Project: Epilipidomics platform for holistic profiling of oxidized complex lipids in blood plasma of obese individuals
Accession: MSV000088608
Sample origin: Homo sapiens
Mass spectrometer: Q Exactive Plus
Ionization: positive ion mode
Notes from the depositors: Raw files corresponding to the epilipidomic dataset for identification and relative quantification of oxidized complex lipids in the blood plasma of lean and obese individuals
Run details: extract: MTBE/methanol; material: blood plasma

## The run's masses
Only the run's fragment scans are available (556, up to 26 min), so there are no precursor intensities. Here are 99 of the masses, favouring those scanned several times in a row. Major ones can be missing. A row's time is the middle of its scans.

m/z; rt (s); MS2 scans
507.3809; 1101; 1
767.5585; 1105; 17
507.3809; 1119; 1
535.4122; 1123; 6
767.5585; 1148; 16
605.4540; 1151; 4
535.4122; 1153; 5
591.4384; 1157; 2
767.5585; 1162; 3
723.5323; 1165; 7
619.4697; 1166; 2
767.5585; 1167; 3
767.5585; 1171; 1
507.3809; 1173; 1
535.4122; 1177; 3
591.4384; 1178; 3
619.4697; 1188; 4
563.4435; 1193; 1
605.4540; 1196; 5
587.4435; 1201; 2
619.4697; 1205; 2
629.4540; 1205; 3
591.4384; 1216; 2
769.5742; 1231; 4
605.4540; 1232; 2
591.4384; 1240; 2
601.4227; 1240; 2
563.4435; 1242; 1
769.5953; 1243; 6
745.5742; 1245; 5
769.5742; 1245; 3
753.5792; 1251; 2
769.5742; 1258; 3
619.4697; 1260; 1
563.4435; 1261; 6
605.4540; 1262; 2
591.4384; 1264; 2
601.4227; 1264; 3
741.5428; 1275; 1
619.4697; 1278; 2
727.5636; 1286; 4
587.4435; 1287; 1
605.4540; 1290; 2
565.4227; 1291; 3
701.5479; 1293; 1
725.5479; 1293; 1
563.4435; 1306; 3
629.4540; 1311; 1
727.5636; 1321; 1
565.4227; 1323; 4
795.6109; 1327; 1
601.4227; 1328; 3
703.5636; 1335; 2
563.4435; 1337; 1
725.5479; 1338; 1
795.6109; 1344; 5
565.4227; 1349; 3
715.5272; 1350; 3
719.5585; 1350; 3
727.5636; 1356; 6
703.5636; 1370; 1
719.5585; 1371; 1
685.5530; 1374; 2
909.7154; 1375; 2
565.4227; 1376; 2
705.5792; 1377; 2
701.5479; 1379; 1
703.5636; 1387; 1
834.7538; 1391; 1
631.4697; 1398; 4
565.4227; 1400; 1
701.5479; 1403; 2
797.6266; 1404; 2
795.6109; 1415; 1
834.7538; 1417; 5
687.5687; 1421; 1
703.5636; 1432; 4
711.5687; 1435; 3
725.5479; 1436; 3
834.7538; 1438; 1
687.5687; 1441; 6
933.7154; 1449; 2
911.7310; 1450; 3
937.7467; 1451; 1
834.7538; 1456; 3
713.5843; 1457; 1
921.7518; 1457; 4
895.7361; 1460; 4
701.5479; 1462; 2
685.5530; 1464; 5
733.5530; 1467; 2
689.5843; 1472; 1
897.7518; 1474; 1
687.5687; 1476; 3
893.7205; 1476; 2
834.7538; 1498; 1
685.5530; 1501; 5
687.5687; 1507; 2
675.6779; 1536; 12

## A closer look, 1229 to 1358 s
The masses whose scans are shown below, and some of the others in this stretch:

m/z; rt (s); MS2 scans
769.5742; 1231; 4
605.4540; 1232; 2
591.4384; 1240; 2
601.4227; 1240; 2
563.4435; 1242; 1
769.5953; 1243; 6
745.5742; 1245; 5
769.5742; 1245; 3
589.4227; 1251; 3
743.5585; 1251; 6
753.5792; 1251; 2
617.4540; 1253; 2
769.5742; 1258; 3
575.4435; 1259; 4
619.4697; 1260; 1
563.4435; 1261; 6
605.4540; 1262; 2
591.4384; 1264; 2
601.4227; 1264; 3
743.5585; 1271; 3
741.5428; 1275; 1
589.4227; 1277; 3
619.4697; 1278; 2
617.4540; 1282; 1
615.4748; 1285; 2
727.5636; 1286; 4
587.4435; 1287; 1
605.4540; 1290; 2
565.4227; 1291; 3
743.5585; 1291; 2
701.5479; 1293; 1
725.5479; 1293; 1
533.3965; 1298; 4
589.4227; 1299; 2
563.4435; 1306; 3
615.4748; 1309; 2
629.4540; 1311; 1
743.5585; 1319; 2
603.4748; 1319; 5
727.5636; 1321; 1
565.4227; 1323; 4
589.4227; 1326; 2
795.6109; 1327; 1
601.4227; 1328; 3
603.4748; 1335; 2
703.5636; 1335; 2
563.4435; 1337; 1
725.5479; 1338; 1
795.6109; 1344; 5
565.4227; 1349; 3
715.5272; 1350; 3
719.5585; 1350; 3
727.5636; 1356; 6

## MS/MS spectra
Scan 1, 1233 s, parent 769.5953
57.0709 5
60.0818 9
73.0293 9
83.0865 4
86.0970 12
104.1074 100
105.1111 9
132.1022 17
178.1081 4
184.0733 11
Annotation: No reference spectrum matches. No formula scored well. Low-mass fragments fit 132.1022 C6H14NO2+, 104.1074 C5H14NO+, 86.0970 C5H12N+. Possible markers: 104.1074 (choline).

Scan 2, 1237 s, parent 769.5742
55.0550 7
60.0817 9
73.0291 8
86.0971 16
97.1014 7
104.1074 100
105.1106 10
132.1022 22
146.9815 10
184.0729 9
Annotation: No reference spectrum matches. No formula scored well. Low-mass fragments fit 132.1022 C6H14NO2+, 104.1074 C5H14NO+, 97.1014 C7H13+, 86.0971 C5H12N+, 73.0291 C3H5O2+. Possible markers: 104.1074 (choline).

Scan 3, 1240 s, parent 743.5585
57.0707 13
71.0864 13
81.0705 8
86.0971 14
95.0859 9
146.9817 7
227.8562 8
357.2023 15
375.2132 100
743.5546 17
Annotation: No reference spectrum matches. No formula scored well. Low-mass fragments fit 95.0859 C7H11+, 86.0971 C5H12N+, 81.0705 C6H9+.

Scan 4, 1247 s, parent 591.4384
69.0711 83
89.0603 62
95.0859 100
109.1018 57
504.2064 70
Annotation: Tentatively the lipid PA O-29:1 (C32H63O7P, [M+H]+). (p = 0.56).
Peak formulas, by exact mass:
- 69.0711 C5H9+
- 95.0859 C7H11+
- 109.1018 C8H13+

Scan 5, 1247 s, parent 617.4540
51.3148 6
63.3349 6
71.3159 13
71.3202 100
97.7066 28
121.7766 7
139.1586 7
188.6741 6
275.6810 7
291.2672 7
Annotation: Tentative composition C34H66O7P+. This scan alone may not settle the call. Some main peaks are unassigned, so the spectrum may be mixed.

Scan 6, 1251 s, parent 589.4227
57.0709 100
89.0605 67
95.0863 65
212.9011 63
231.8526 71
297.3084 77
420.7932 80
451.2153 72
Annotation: Tentative composition C32H62O7P+. This scan alone may not settle the call.

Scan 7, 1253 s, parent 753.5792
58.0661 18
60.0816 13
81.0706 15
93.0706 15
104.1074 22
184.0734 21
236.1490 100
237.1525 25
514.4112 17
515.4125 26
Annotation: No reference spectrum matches. No formula scored well. Low-mass fragments fit 104.1074 C5H14NO+, 93.0706 C7H9+, 81.0706 C6H9+. Possible markers: 104.1074 (choline).

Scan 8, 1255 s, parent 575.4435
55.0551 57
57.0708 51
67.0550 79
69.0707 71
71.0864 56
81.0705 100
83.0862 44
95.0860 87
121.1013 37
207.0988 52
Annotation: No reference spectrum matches. No formula scored well. Low-mass fragments fit 121.1013 C9H13+, 95.0860 C7H11+, 83.0862 C6H11+, 81.0705 C6H9+.

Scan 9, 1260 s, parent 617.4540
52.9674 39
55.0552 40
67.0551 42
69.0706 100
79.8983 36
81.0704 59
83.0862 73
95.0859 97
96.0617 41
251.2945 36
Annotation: Tentatively the lipid PA 31:0 (C34H67O8P, [M+H-H2O]+). This scan alone may not settle the call. (p = 0.69).
Peak formulas, by exact mass:
- 55.0552 C4H7+
- 67.0551 C5H7+
- 69.0706 C5H9+
- 81.0704 C6H9+
- 83.0862 C6H11+
- 95.0859 C7H11+

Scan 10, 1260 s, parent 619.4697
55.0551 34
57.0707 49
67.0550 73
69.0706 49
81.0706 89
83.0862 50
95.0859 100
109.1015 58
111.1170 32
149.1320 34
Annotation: Tentatively the lipid PA O-31:1 (C34H67O7P, [M+H]+). This scan alone may not settle the call. (p = 0.69).
Peak formulas, by exact mass:
- 55.0551 C4H7+
- 57.0707 C4H9+
- 67.0550 C5H7+
- 69.0706 C5H9+
- 81.0706 C6H9+
- 83.0862 C6H11+
- 95.0859 C7H11+
- 109.1015 C8H13+
- 111.1170 C8H15+

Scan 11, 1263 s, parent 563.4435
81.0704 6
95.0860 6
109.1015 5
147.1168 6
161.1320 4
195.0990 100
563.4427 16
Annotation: Tentative composition C36H60NaO3+. (p = 0.61). Likely class: Steroids and steroid derivatives.
Possible structures for C36H60O3 [M+Na]+ (probability):
- CC(C)CCCC(C)C1CCC2C3CC=C4CC(OC(=O)CCCCCCCC=O)CCC4(C)C3CCC12C, p=0.34
- CC(=O)CCCCCCC(=O)OC1CCC2(C)C(=CCC3C2CCC2(C)C(C(C)CCCC(C)C)CCC32)C1, p=0.07
- not listed, p=0.59
Peak formulas, by exact mass:
- 81.0704 C6H9+
- 95.0860 C7H11+
- 109.1015 C8H13+
- 147.1168 C11H15+
- 195.0990 C9H16NaO3+
- 563.4427 C36H60NaO3+ (precursor)

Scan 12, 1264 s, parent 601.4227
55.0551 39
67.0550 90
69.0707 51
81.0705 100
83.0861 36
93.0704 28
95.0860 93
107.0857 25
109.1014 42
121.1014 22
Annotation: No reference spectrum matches. No formula scored well. Low-mass fragments fit 121.1014 C9H13+, 109.1014 C8H13+, 107.0857 C8H11+, 95.0860 C7H11+, 93.0704 C7H9+, 83.0861 C6H11+, 81.0705 C6H9+.

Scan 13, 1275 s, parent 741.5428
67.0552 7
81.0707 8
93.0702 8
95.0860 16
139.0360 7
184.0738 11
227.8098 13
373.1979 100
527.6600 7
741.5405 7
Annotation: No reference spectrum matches. No formula scored well. Low-mass fragments fit 95.0860 C7H11+, 93.0702 C7H9+.

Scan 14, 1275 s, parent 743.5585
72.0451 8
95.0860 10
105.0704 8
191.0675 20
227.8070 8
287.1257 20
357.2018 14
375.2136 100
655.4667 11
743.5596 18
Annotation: Tentative composition C47H76NaO5+.

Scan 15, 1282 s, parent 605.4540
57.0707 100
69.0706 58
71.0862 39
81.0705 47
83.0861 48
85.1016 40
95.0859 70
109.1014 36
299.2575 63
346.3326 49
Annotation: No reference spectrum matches. No formula scored well. Low-mass fragments fit 109.1014 C8H13+, 95.0859 C7H11+, 85.1016 C6H13+, 83.0861 C6H11+, 81.0705 C6H9+, 71.0862 C5H11+, 69.0706 C5H9+.

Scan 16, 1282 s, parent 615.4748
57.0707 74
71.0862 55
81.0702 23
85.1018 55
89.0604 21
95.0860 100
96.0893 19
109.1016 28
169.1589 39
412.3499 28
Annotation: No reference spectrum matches. No formula scored well. Low-mass fragments fit 169.1589 C11H21O+, 109.1016 C8H13+, 95.0860 C7H11+, 89.0604 C4H9O2+, 85.1018 C6H13+, 81.0702 C6H9+, 71.0862 C5H11+. Possible markers: 89.0604 (polyethylene glycol unit).

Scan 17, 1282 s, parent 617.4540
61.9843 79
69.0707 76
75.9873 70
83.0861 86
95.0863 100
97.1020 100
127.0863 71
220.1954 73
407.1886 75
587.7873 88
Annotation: Tentatively the lipid PA 31:0 (C34H67O8P, [M+H-H2O]+). (p = 0.63).
Peak formulas, by exact mass:
- 69.0707 C5H9+
- 83.0861 C6H11+
- 95.0863 C7H11+
- 97.1020 C7H13+

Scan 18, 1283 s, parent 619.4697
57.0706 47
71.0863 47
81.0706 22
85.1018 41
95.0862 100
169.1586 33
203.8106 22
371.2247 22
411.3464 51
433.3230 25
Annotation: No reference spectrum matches. No formula scored well. Low-mass fragments fit 95.0862 C7H11+, 85.1018 C6H13+, 81.0706 C6H9+, 71.0863 C5H11+.

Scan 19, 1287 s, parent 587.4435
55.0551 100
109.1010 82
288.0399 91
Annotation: Tentatively the lipid PA O-30:1 (C33H65O7P, [M+H-H2O]+). This scan alone may not settle the call. (p = 0.66).
Peak formulas, by exact mass:
- 55.0551 C4H7+
- 109.1010 C8H13+

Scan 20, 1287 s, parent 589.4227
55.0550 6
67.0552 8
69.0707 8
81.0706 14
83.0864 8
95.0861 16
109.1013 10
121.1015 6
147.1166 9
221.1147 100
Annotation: Tentative composition C32H62O7P+. This scan alone may not settle the call. Some main peaks are unassigned, so the spectrum may be mixed.

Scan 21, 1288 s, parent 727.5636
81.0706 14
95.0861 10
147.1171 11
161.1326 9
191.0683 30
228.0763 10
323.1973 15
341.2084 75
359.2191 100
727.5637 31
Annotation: Tentative composition C47H76NaO4+.

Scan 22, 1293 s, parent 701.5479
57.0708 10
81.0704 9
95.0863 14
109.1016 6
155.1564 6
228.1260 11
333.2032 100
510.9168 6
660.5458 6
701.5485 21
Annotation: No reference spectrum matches. No formula scored well. Low-mass fragments fit 109.1016 C8H13+, 95.0863 C7H11+, 81.0704 C6H9+.

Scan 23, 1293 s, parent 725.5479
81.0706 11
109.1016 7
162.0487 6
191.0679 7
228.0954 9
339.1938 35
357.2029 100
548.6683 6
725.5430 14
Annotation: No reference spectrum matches. No formula scored well. Low-mass fragments fit 109.1016 C8H13+, 81.0706 C6H9+.

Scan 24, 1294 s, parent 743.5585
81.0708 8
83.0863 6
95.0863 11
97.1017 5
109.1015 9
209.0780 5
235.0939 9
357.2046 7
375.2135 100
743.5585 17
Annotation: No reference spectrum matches. No formula scored well. Low-mass fragments fit 109.1015 C8H13+, 97.1017 C7H13+, 95.0863 C7H11+, 83.0863 C6H11+.

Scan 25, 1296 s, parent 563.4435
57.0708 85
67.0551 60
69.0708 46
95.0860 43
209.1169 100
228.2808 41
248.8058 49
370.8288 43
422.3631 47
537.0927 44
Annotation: Tentative composition C36H60NaO3+. This scan alone may not settle the call.

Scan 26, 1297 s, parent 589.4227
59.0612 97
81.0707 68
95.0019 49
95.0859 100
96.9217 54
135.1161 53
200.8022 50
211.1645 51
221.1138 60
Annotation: Tentative composition C32H62O7P+. This scan alone may not settle the call.

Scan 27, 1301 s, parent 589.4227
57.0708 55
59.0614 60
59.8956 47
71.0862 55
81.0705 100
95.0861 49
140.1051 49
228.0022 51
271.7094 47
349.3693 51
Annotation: Tentatively the lipid PA 29:0 (C32H63O8P, [M+H-H2O]+).

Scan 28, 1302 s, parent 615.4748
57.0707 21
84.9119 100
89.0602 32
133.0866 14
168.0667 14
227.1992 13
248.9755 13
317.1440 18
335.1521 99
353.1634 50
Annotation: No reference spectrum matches. No formula scored well. Low-mass fragments fit 133.0866 C6H13O3+, 89.0602 C4H9O2+. Possible markers: 89.0602 (polyethylene glycol unit).

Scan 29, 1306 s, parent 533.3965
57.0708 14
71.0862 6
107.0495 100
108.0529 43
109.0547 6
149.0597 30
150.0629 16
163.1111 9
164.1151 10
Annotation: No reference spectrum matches. No formula scored well. Low-mass fragments fit 107.0495 C7H7O+, 71.0862 C5H11+.

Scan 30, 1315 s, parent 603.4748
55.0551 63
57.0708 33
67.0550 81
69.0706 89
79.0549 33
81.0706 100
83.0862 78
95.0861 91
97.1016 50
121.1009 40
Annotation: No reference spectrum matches. Tentative formulas, best first: C34H68O6P+ 0.48. Low-mass fragments fit 97.1016 C7H13+, 95.0861 C7H11+, 83.0862 C6H11+, 81.0706 C6H9+, 79.0549 C6H7+, 69.0706 C5H9+.

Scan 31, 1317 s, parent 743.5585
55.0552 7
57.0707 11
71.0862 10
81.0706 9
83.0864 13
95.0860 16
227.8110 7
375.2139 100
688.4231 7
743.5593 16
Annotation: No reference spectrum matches. No formula scored well. Low-mass fragments fit 95.0860 C7H11+, 81.0706 C6H9+, 71.0862 C5H11+.

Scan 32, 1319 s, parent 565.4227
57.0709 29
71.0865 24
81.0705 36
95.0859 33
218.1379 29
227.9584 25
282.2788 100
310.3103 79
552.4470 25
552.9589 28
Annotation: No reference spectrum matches. No formula scored well. Low-mass fragments fit 95.0859 C7H11+, 81.0705 C6H9+.

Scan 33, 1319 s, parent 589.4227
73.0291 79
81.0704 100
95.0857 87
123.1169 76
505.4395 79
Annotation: Tentatively the lipid PA 29:0 (C32H63O8P, [M+H-H2O]+). This scan alone may not settle the call. (p = 0.68).
Peak formulas, by exact mass:
- 73.0291 C3H5O2+
- 81.0704 C6H9+
- 95.0857 C7H11+
- 123.1169 C9H15+
- 505.4395 C29H62O4P+ (C3O3 lost)

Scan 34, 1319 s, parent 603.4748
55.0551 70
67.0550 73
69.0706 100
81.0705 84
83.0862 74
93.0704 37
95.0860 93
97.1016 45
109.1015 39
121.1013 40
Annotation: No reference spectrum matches. No formula scored well. Low-mass fragments fit 121.1013 C9H13+, 109.1015 C8H13+, 97.1016 C7H13+, 95.0860 C7H11+, 93.0704 C7H9+, 83.0862 C6H11+, 81.0705 C6H9+.

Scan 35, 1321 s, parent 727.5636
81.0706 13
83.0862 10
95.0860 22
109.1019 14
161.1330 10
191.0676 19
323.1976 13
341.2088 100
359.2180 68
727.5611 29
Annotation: Tentative composition C47H76NaO4+.

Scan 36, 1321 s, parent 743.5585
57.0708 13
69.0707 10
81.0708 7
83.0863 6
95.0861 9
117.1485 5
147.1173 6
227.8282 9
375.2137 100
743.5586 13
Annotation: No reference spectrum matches. No formula scored well. Low-mass fragments fit 147.1173 C11H15+, 95.0861 C7H11+, 83.0863 C6H11+.

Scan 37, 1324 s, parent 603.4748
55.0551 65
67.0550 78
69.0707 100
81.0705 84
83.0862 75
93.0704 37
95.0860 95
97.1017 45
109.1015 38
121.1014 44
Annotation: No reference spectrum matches. No formula scored well. Low-mass fragments fit 121.1014 C9H13+, 109.1015 C8H13+, 97.1017 C7H13+, 95.0860 C7H11+, 93.0704 C7H9+, 83.0862 C6H11+, 81.0705 C6H9+.

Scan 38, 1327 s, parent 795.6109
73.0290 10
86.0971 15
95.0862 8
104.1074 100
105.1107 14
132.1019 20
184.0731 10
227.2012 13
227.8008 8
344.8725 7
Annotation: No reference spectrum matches. No formula scored well. Low-mass fragments fit 104.1074 C5H14NO+, 95.0862 C7H11+, 86.0971 C5H12N+, 73.0290 C3H5O2+. Possible markers: 104.1074 (choline).

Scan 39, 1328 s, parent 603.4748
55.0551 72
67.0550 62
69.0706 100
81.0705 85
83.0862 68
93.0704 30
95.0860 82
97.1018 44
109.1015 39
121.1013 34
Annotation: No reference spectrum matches. No formula scored well. Low-mass fragments fit 121.1013 C9H13+, 109.1015 C8H13+, 97.1018 C7H13+, 95.0860 C7H11+, 93.0704 C7H9+, 83.0862 C6H11+, 81.0705 C6H9+, 69.0706 C5H9+.

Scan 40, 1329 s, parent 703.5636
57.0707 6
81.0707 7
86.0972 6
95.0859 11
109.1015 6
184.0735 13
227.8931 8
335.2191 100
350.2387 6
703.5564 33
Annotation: Tentative composition C45H76NaO4+.

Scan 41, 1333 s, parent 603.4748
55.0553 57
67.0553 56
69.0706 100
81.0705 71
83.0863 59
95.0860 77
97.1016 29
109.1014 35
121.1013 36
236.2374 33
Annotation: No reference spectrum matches. No formula scored well. Low-mass fragments fit 121.1013 C9H13+, 109.1014 C8H13+, 97.1016 C7H13+, 95.0860 C7H11+, 83.0863 C6H11+, 81.0705 C6H9+, 69.0706 C5H9+.

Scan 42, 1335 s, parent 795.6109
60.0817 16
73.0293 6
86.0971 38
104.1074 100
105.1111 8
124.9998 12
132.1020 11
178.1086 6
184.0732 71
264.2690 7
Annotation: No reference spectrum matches. No formula scored well. Low-mass fragments fit 132.1020 C6H14NO2+, 104.1074 C5H14NO+, 86.0971 C5H12N+. Possible markers: 104.1074 (choline).

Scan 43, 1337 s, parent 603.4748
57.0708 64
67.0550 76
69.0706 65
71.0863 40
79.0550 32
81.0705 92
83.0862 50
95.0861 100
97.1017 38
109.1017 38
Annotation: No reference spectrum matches. No formula scored well. Low-mass fragments fit 109.1017 C8H13+, 97.1017 C7H13+, 95.0861 C7H11+, 83.0862 C6H11+, 81.0705 C6H9+, 79.0550 C6H7+, 69.0706 C5H9+.

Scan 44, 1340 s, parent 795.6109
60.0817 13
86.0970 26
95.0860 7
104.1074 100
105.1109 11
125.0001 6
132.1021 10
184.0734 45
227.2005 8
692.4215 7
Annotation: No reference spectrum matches. No formula scored well. Low-mass fragments fit 132.1021 C6H14NO2+, 104.1074 C5H14NO+, 95.0860 C7H11+, 86.0970 C5H12N+. Possible markers: 104.1074 (choline).

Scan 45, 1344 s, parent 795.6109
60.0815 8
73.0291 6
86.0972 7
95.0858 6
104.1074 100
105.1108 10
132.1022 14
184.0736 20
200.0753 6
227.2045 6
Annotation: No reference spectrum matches. No formula scored well. Low-mass fragments fit 132.1022 C6H14NO2+, 104.1074 C5H14NO+, 95.0858 C7H11+, 86.0972 C5H12N+, 73.0291 C3H5O2+. Possible markers: 104.1074 (choline).

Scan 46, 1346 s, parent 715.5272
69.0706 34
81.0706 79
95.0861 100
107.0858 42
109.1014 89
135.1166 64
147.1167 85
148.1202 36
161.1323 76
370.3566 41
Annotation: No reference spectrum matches. No formula scored well. Low-mass fragments fit 109.1014 C8H13+, 107.0858 C8H11+, 95.0861 C7H11+, 81.0706 C6H9+, 69.0706 C5H9+.

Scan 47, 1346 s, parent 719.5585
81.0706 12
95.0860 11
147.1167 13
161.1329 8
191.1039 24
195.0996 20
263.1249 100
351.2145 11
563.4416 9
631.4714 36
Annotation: Tentative composition C45H76NaO5+.

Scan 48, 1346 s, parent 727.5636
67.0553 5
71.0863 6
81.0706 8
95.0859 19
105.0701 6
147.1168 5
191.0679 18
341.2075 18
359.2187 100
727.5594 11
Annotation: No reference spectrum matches. No formula scored well. Low-mass fragments fit 105.0701 C8H9+, 95.0859 C7H11+, 81.0706 C6H9+.

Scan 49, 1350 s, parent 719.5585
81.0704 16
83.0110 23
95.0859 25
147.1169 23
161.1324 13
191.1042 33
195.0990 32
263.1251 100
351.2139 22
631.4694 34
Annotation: Tentative composition C45H76NaO5+. (p = 0.55).
Peak formulas, by exact mass:
- 81.0704 C6H9+
- 83.0110 C2H4NaO2+
- 95.0859 C7H11+
- 147.1169 C11H15+
- 161.1324 C12H17+
- 191.1042 C10H16NaO2+
- 195.0990 C9H16NaO3+

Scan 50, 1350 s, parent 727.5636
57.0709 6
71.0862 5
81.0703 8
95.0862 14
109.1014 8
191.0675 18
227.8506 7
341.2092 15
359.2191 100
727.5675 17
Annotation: Tentative composition C47H76NaO4+.

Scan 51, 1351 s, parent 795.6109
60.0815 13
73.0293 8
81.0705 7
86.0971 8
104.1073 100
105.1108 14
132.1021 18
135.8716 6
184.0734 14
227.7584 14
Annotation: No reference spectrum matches. No formula scored well. Low-mass fragments fit 132.1021 C6H14NO2+, 104.1073 C5H14NO+, 86.0971 C5H12N+, 81.0705 C6H9+. Possible markers: 104.1073 (choline).

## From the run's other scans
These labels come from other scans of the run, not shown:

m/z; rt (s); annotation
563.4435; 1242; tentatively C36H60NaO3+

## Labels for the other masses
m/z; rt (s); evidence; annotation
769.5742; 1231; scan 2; unassigned
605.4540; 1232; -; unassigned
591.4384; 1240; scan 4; tentatively PA O-29:1, C32H63O7P [M+H]+
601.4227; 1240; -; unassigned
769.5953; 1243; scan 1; unassigned
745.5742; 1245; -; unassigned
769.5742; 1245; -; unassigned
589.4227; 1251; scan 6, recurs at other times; tentatively C32H62O7P+ (perhaps background, or a peak's tail)
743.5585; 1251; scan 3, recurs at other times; unassigned (perhaps background, or a peak's tail)
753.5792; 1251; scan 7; unassigned
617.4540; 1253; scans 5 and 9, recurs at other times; tentatively PA 31:0, C34H67O8P [M+H-H2O]+ (perhaps background, or a peak's tail)
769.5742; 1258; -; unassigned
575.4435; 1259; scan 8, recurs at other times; unassigned (perhaps background, or a peak's tail)
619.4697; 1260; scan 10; tentatively PA O-31:1, C34H67O7P [M+H]+
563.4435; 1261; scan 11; tentatively C36H60NaO3+
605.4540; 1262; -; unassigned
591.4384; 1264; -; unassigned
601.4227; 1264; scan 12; unassigned
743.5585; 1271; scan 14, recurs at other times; tentatively C47H76NaO5+ (perhaps background, or a peak's tail)
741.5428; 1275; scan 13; unassigned
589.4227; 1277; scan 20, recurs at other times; tentatively C32H62O7P+ (the spectrum may be mixed) (perhaps background, or a peak's tail)
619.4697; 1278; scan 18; unassigned
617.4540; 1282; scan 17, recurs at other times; tentatively PA 31:0, C34H67O8P [M+H-H2O]+ (perhaps background, or a peak's tail)
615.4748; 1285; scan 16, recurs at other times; unassigned (perhaps background, or a peak's tail)
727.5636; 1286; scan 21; tentatively C47H76NaO4+
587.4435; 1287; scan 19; tentatively PA O-30:1, C33H65O7P [M+H-H2O]+
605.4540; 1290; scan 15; unassigned
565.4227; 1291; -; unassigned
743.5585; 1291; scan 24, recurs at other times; unassigned (perhaps background, or a peak's tail)
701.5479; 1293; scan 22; unassigned
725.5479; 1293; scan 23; unassigned
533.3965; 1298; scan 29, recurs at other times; unassigned (perhaps background, or a peak's tail)
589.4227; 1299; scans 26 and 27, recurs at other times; tentatively PA 29:0, C32H63O8P [M+H-H2O]+ (perhaps background, or a peak's tail)
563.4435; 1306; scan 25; tentatively C36H60NaO3+
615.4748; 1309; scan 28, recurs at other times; unassigned (perhaps background, or a peak's tail)
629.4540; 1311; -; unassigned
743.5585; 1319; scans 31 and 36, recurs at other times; unassigned (perhaps background, or a peak's tail)
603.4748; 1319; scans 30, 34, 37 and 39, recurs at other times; unassigned (perhaps background, or a peak's tail)
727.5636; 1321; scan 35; tentatively C47H76NaO4+
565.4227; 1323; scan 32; unassigned
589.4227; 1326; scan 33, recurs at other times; tentatively PA 29:0, C32H63O8P [M+H-H2O]+ (perhaps background, or a peak's tail)
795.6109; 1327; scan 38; unassigned
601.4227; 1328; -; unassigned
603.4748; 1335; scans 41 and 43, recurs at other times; unassigned (perhaps background, or a peak's tail)
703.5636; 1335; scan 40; tentatively C45H76NaO4+
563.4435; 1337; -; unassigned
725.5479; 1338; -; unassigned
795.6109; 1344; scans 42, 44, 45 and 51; unassigned
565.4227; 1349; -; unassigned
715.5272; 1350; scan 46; unassigned
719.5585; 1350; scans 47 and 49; tentatively C45H76NaO5+
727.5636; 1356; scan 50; tentatively C47H76NaO4+